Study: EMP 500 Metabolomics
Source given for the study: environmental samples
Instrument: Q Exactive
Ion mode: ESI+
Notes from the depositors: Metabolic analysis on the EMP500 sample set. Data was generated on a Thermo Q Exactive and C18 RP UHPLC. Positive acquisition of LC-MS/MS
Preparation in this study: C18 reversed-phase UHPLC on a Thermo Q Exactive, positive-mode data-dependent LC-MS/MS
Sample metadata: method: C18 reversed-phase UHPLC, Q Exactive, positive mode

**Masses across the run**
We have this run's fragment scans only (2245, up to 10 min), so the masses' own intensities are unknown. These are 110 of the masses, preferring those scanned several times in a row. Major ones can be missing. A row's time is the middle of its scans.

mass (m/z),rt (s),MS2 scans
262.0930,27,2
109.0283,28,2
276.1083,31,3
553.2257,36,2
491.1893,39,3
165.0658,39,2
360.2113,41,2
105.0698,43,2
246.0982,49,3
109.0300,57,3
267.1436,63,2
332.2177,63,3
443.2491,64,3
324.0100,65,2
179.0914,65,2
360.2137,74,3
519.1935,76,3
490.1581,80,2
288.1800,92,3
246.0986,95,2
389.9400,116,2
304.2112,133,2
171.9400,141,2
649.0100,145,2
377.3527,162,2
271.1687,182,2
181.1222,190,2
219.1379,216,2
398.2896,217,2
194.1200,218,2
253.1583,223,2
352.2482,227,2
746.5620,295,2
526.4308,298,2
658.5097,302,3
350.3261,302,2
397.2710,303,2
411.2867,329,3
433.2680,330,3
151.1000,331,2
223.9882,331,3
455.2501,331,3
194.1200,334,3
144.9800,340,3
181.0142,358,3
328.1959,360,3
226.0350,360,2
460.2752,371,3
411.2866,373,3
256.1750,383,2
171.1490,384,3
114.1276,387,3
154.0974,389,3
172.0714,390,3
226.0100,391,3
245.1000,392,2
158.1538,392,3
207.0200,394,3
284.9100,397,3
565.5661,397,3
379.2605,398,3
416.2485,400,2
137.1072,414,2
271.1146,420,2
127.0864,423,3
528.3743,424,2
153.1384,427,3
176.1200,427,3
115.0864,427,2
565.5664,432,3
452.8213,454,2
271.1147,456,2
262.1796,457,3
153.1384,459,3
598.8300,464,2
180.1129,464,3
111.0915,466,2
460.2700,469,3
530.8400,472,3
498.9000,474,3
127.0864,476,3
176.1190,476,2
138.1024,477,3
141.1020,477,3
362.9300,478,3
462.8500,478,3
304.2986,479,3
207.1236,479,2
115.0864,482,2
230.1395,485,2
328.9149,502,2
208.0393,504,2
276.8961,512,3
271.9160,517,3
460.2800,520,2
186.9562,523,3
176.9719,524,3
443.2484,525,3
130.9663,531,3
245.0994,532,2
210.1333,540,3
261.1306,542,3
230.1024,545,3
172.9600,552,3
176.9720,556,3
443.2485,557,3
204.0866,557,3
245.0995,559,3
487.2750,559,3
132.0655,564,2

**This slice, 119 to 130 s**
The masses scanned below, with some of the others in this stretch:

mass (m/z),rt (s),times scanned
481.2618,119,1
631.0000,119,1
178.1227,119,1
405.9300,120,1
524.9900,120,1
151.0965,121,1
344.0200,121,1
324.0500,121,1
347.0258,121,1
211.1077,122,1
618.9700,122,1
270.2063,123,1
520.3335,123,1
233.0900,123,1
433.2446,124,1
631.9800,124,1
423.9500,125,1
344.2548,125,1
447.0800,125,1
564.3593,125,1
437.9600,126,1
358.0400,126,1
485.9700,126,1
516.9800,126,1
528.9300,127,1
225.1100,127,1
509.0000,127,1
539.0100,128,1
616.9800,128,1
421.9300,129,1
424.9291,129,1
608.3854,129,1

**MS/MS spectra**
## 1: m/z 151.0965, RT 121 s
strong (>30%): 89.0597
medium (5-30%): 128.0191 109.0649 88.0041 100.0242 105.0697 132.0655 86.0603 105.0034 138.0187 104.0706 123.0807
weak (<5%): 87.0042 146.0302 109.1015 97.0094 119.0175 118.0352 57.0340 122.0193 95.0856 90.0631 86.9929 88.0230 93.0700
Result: Likely formula C6H14O4 ([M+H]+, ion C6H15O4+).
Ranked candidates for C6H14O4 [M+H]+:
- 54% Triethylene glycol, OCCOCCOCCO
- 46% something else
Fragment ions:
- 89.0597: C4H9O2+ (C2H6O2 lost)

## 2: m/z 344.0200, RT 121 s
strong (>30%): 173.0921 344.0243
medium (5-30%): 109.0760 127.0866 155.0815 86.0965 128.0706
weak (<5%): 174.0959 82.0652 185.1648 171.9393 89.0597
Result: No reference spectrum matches. Formula: undetermined. By mass alone: 109.0760 C6H9N2+, 86.0965 C5H12N+.

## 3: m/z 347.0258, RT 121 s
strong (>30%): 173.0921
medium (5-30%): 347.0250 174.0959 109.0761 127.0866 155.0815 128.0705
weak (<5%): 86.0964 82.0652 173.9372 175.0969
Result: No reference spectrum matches. Formula: undetermined. By mass alone: 109.0761 C6H9N2+.

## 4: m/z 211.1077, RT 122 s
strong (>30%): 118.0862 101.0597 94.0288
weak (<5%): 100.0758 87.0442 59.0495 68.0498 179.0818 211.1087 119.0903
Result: Tentatively methyl 4-(1H-pyrrole-2-carbonylamino)butanoate, COC(=O)CCCNC(=O)c1ccc[nH]1 (C10H14N2O3, [M+H]+). Likely class: Carboxylic acids and derivatives.
Ranked candidates for C10H14N2O3 [M+H]+:
- 60% methyl 4-(1H-pyrrole-2-carbonylamino)butanoate, COC(=O)CCCNC(=O)c1ccc[nH]1
- 40% something else
Fragment ions:
- 211.1087: precursor
- 118.0862: C5H12NO2+ (C5H3NO lost)
- 101.0597: C5H9O2+
- 100.0758: C5H10NO+
- 94.0288: C5H4NO+
- 87.0442: C4H7O2+

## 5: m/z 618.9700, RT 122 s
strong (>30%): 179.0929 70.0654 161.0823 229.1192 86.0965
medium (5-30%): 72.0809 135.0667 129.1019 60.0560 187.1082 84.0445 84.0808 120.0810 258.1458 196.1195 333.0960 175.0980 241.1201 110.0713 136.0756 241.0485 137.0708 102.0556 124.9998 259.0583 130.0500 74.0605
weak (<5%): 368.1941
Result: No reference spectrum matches. Formula: undetermined. By mass alone: 130.0500 C5H8NO3+, 120.0810 C8H10N+, 102.0556 C4H8NO2+, 86.0965 C5H12N+, 84.0808 C5H10N+, 84.0445 C4H6NO+, 74.0605 C3H8NO+, 72.0809 C4H10N+, 70.0654 C4H8N+. Possible markers: 120.0810 (phenylalanine immonium), 86.0965 (leucine or isoleucine immonium), 84.0808 (lysine or pipecolate immonium).

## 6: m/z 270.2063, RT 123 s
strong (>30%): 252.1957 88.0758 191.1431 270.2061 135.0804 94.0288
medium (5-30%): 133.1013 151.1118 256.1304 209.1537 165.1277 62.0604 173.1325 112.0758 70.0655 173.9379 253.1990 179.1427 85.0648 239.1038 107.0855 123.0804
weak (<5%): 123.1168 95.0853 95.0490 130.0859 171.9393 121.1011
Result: Likely formula C15H27NO3 ([M+H]+, ion C15H28NO3+).
Fragment ions:
- 270.2061: precursor
- 252.1957: C15H26NO2+ (H2O lost)
- 209.1537: C13H21O2+ (C2H7NO lost)
- 191.1431: C13H19O+
- 179.1427: C12H19O+ (C3H9NO2 lost)
- 173.1325: C13H17+
- 165.1277: C11H17O+
- 151.1118: C10H15O+
- 135.0804: C9H11O+
- 133.1013: C10H13+
- 130.0859: C6H12NO2+
- 123.1168: C9H15+
- 123.0804: C8H11O+
- 112.0758: C6H10NO+
- 107.0855: C8H11+
- 95.0853: C7H11+
- 95.0490: C6H7O+
- 94.0288: C5H4NO+
- 88.0758: C4H10NO+
- 85.0648: C5H9O+
- 70.0655: C4H8N+
- 62.0604: C2H8NO+

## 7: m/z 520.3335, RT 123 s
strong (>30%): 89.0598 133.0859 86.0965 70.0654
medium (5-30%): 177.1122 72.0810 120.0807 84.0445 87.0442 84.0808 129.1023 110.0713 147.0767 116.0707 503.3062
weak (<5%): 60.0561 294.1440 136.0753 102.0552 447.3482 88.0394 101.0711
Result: Best ion formula, uncertain: C22H50NO12+. Likely class: Organooxygen compounds.
Fragment ions:
- 503.3062: C22H47O12+ (NH3 lost)
- 177.1122: C8H17O4+
- 133.0859: C6H13O3+
- 89.0598: C4H9O2+
- 87.0442: C4H7O2+

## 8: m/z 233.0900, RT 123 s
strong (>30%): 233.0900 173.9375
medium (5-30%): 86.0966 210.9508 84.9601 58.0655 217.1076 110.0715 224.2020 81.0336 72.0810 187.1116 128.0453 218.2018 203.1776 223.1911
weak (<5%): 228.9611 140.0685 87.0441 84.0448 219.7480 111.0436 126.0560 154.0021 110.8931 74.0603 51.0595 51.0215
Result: Comes out with scan 4, and the two masses fit one molecule, C10H14N2O3, as [M+H]+ there and [M+Na]+ here. The ion is then C10H14N2NaO3+.

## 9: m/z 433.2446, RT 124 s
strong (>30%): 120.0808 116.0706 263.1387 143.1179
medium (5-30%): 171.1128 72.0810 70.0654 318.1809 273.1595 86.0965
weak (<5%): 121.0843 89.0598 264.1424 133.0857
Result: Likely formula C22H32N4O5 ([M+H]+, ion C22H33N4O5+). Likely class: Polypeptides.
Ranked candidates for C22H32N4O5 [M+H]+:
- 14% CC(N)C(=O)NC(C(=O)NC(Cc1ccccc1)C(=O)N1CCCC1C(=O)O)C(C)C (in silico)
- 86% something else
Fragment ions:
- 318.1809: C17H24N3O3+
- 273.1595: C16H21N2O2+
- 263.1387: C14H19N2O3+
- 171.1128: C8H15N2O2+
- 143.1179: C7H15N2O+
- 120.0808: C8H10N+
- 116.0706: C5H10NO2+
- 86.0965: C5H12N+
- 72.0810: C4H10N+
- 70.0654: C4H8N+

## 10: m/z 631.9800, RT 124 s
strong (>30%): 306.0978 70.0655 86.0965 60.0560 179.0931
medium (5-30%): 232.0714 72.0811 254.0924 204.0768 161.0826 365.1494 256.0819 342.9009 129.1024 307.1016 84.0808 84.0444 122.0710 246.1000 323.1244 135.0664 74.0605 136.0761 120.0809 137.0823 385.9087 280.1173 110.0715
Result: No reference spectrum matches. Formula: undetermined. By mass alone: 136.0761 C8H10NO+, 129.1024 C6H13N2O+, 122.0710 C6H8N3+, 120.0809 C8H10N+, 86.0965 C5H12N+, 84.0808 C5H10N+, 84.0444 C4H6NO+, 74.0605 C3H8NO+, 72.0811 C4H10N+, 70.0655 C4H8N+. Possible markers: 86.0965 (leucine or isoleucine immonium), 70.0655 (proline immonium).

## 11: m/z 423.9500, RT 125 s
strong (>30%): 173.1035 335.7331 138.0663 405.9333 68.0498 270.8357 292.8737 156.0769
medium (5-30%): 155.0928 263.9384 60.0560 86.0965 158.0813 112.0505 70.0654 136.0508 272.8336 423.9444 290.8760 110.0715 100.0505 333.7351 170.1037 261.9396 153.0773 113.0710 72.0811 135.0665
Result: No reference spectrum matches. Formula: undetermined. By mass alone: 158.0813 C7H12NO3+, 113.0710 C5H9N2O+, 112.0505 C4H6N3O+, 100.0505 C3H6N3O+, 86.0965 C5H12N+, 72.0811 C4H10N+, 70.0654 C4H8N+, 68.0498 C4H6N+. Possible markers: 86.0965 (leucine or isoleucine immonium), 70.0654 (proline immonium).

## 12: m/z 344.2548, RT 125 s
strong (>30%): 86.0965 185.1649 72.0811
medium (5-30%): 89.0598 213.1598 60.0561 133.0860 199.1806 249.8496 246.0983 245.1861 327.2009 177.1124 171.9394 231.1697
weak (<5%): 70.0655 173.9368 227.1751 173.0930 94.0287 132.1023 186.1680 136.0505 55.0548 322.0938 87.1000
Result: Likely formula C17H33N3O4 ([M+H]+, ion C17H34N3O4+). Likely class: Polypeptides.
Fragment ions:
- 245.1861: C12H25N2O3+ (C5H9NO lost)
- 231.1697: C11H23N2O3+
- 227.1751: C12H23N2O2+
- 213.1598: C11H21N2O2+
- 199.1806: C11H23N2O+
- 185.1649: C10H21N2O+
- 86.0965: C5H12N+
- 72.0811: C4H10N+
- 70.0655: C4H8N+

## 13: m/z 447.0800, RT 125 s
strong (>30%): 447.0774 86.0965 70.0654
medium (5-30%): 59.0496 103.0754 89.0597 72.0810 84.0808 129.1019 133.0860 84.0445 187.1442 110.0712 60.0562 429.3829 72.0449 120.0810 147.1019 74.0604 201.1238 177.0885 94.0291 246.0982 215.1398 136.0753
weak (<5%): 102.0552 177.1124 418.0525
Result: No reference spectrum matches. Candidate ion formulas, none certain: C15H19N4O10S+, score 0.34; C19H19N4O5S2+, score 0.09. By mass alone: 147.1019 C7H15O3+, 133.0860 C6H13O3+, 120.0810 C8H10N+, 110.0712 C5H8N3+, 103.0754 C5H11O2+, 102.0552 C4H8NO2+, 94.0291 C5H4NO+, 89.0597 C4H9O2+, 86.0965 C5H12N+, 84.0808 C5H10N+, 84.0445 C4H6NO+, 74.0604 C3H8NO+, 72.0810 C4H10N+, 72.0449 C3H6NO+, 70.0654 C4H8N+, 59.0496 C3H7O+. Possible markers: 133.0860 (polyethylene glycol unit), 120.0810 (phenylalanine immonium), 110.0712 (histidine immonium).

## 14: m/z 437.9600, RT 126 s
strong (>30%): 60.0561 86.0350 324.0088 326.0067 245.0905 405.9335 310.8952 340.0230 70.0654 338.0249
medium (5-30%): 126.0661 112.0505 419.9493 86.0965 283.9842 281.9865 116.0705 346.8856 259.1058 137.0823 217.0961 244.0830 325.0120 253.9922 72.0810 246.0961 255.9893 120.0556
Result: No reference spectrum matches. Formula: undetermined. Mass differences fit H2O to 419.9493, CH4O to 405.9335. By mass alone: 126.0661 C5H8N3O+, 116.0705 C5H10NO2+, 112.0505 C4H6N3O+, 86.0965 C5H12N+, 72.0810 C4H10N+, 70.0654 C4H8N+. Possible markers: 86.0965 (leucine or isoleucine immonium), 70.0654 (proline immonium).

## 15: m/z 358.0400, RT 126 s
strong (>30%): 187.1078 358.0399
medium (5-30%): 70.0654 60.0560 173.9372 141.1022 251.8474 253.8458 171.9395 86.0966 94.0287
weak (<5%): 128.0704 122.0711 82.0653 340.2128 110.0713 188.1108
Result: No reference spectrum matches. Candidate ion formulas, none certain: C10H14N3NaO8P+, score 0.71. Top candidate: [M+Na]+ of C10H14N3O8P. Under C10H14N3NaO8P+: peaks explained: 141.1022 C7H13N2O+, 128.0704 C6H10NO2+, 94.0287 C5H4NO+, 86.0966 C5H12N+, 70.0654 C4H8N+.

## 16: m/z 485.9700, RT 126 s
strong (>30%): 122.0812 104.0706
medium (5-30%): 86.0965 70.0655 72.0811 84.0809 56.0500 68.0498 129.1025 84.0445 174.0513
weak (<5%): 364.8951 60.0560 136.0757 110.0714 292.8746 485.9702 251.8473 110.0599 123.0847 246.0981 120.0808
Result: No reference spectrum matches. Formula: undetermined. By mass alone: 129.1025 C6H13N2O+, 122.0812 C4H12NO3+, 104.0706 C4H10NO2+, 86.0965 C5H12N+, 84.0809 C5H10N+, 84.0445 C4H6NO+, 72.0811 C4H10N+, 70.0655 C4H8N+, 68.0498 C4H6N+, 56.0500 C3H6N+. Possible markers: 86.0965 (leucine or isoleucine immonium), 70.0655 (proline immonium).

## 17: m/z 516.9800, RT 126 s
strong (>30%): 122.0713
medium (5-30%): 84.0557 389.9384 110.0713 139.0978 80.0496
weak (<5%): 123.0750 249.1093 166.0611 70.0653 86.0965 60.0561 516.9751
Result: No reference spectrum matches. Formula: undetermined. By mass alone: 139.0978 C6H11N4+, 80.0496 C5H6N+.

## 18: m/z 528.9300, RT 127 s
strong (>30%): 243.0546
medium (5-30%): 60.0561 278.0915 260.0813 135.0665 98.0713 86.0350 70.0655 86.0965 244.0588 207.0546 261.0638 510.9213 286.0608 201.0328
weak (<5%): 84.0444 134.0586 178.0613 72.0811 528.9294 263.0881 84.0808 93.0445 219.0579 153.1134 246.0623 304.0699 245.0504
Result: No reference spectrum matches. Formula: undetermined. By mass alone: 98.0713 C4H8N3+, 86.0965 C5H12N+, 70.0655 C4H8N+.

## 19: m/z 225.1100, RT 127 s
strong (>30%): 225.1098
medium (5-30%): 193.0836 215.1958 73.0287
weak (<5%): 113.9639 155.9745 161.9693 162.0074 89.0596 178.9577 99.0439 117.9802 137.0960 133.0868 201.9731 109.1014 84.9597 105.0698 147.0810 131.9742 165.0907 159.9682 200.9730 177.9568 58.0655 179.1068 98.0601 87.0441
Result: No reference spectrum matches. Formula: undetermined. Mass differences fit CH4O to 193.0836. By mass alone: 133.0868 C6H13O3+, 109.1014 C8H13+, 89.0596 C4H9O2+, 87.0441 C4H7O2+, 73.0287 C3H5O2+, 58.0655 C3H8N+.

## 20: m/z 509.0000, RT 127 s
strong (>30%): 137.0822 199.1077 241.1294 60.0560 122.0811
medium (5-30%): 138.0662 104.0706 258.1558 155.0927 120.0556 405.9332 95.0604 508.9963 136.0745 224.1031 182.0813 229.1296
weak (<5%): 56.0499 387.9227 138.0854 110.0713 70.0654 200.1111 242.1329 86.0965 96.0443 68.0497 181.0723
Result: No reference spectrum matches. Formula: undetermined. By mass alone: 155.0927 C6H11N4O+, 122.0811 C4H12NO3+, 104.0706 C4H10NO2+, 95.0604 C5H7N2+.

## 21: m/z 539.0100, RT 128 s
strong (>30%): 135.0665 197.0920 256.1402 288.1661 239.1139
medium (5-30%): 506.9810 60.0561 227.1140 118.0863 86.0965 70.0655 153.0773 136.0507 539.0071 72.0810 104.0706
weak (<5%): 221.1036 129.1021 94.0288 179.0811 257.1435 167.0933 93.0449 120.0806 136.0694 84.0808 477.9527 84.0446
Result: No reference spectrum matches. Formula: undetermined. By mass alone: 118.0863 C5H12NO2+, 104.0706 C4H10NO2+, 86.0965 C5H12N+, 72.0810 C4H10N+, 70.0655 C4H8N+.

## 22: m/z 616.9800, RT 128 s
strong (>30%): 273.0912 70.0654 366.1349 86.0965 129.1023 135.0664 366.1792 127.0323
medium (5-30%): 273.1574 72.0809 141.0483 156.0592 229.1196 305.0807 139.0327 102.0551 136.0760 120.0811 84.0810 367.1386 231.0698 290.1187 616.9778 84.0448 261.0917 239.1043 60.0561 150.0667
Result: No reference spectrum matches. Formula: undetermined. By mass alone: 136.0760 C8H10NO+, 129.1023 C6H13N2O+, 120.0811 C8H10N+, 102.0551 C4H8NO2+, 86.0965 C5H12N+, 84.0810 C5H10N+, 84.0448 C4H6NO+, 72.0809 C4H10N+, 70.0654 C4H8N+. Possible markers: 136.0760 (tyrosine immonium), 120.0811 (phenylalanine immonium), 86.0965 (leucine or isoleucine immonium).

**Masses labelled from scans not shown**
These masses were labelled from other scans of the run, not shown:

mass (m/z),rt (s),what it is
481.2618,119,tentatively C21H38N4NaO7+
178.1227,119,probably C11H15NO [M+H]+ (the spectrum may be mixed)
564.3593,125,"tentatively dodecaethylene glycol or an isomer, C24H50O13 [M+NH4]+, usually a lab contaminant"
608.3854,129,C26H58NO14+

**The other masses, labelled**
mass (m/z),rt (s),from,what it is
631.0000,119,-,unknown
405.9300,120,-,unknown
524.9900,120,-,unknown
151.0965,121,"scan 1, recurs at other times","probably C6H14O4 [M+H]+ (perhaps background, or a peak's tail)"
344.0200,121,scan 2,unknown
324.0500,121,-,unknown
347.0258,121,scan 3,unknown
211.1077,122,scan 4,"tentatively methyl 4-(1H-pyrrole-2-carbonylamino)butanoate, C10H14N2O3 [M+H]+"
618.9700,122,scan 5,unknown
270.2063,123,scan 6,probably C15H27NO3 [M+H]+
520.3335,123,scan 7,tentatively C22H50NO12+
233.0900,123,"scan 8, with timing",probably [M+Na]+ of the molecule that gives 211.1077 (C10H14N2O3)
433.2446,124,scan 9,probably C22H32N4O5 [M+H]+
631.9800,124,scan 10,unknown
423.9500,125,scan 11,unknown
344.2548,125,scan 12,probably C17H33N3O4 [M+H]+
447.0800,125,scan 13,unknown
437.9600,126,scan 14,unknown
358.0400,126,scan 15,unknown
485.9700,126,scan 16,unknown
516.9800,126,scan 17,unknown
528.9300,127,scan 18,unknown
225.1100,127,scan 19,unknown
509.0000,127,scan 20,unknown
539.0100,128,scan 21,unknown
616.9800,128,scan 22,unknown
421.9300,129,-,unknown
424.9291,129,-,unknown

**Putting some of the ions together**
- At 122 s, 2 masses probably come from one molecule, tentatively methyl 4-(1H-pyrrole-2-carbonylamino)butanoate (C10H14N2O3): 211.1077 [M+H]+ and 233.0900 [M+Na]+.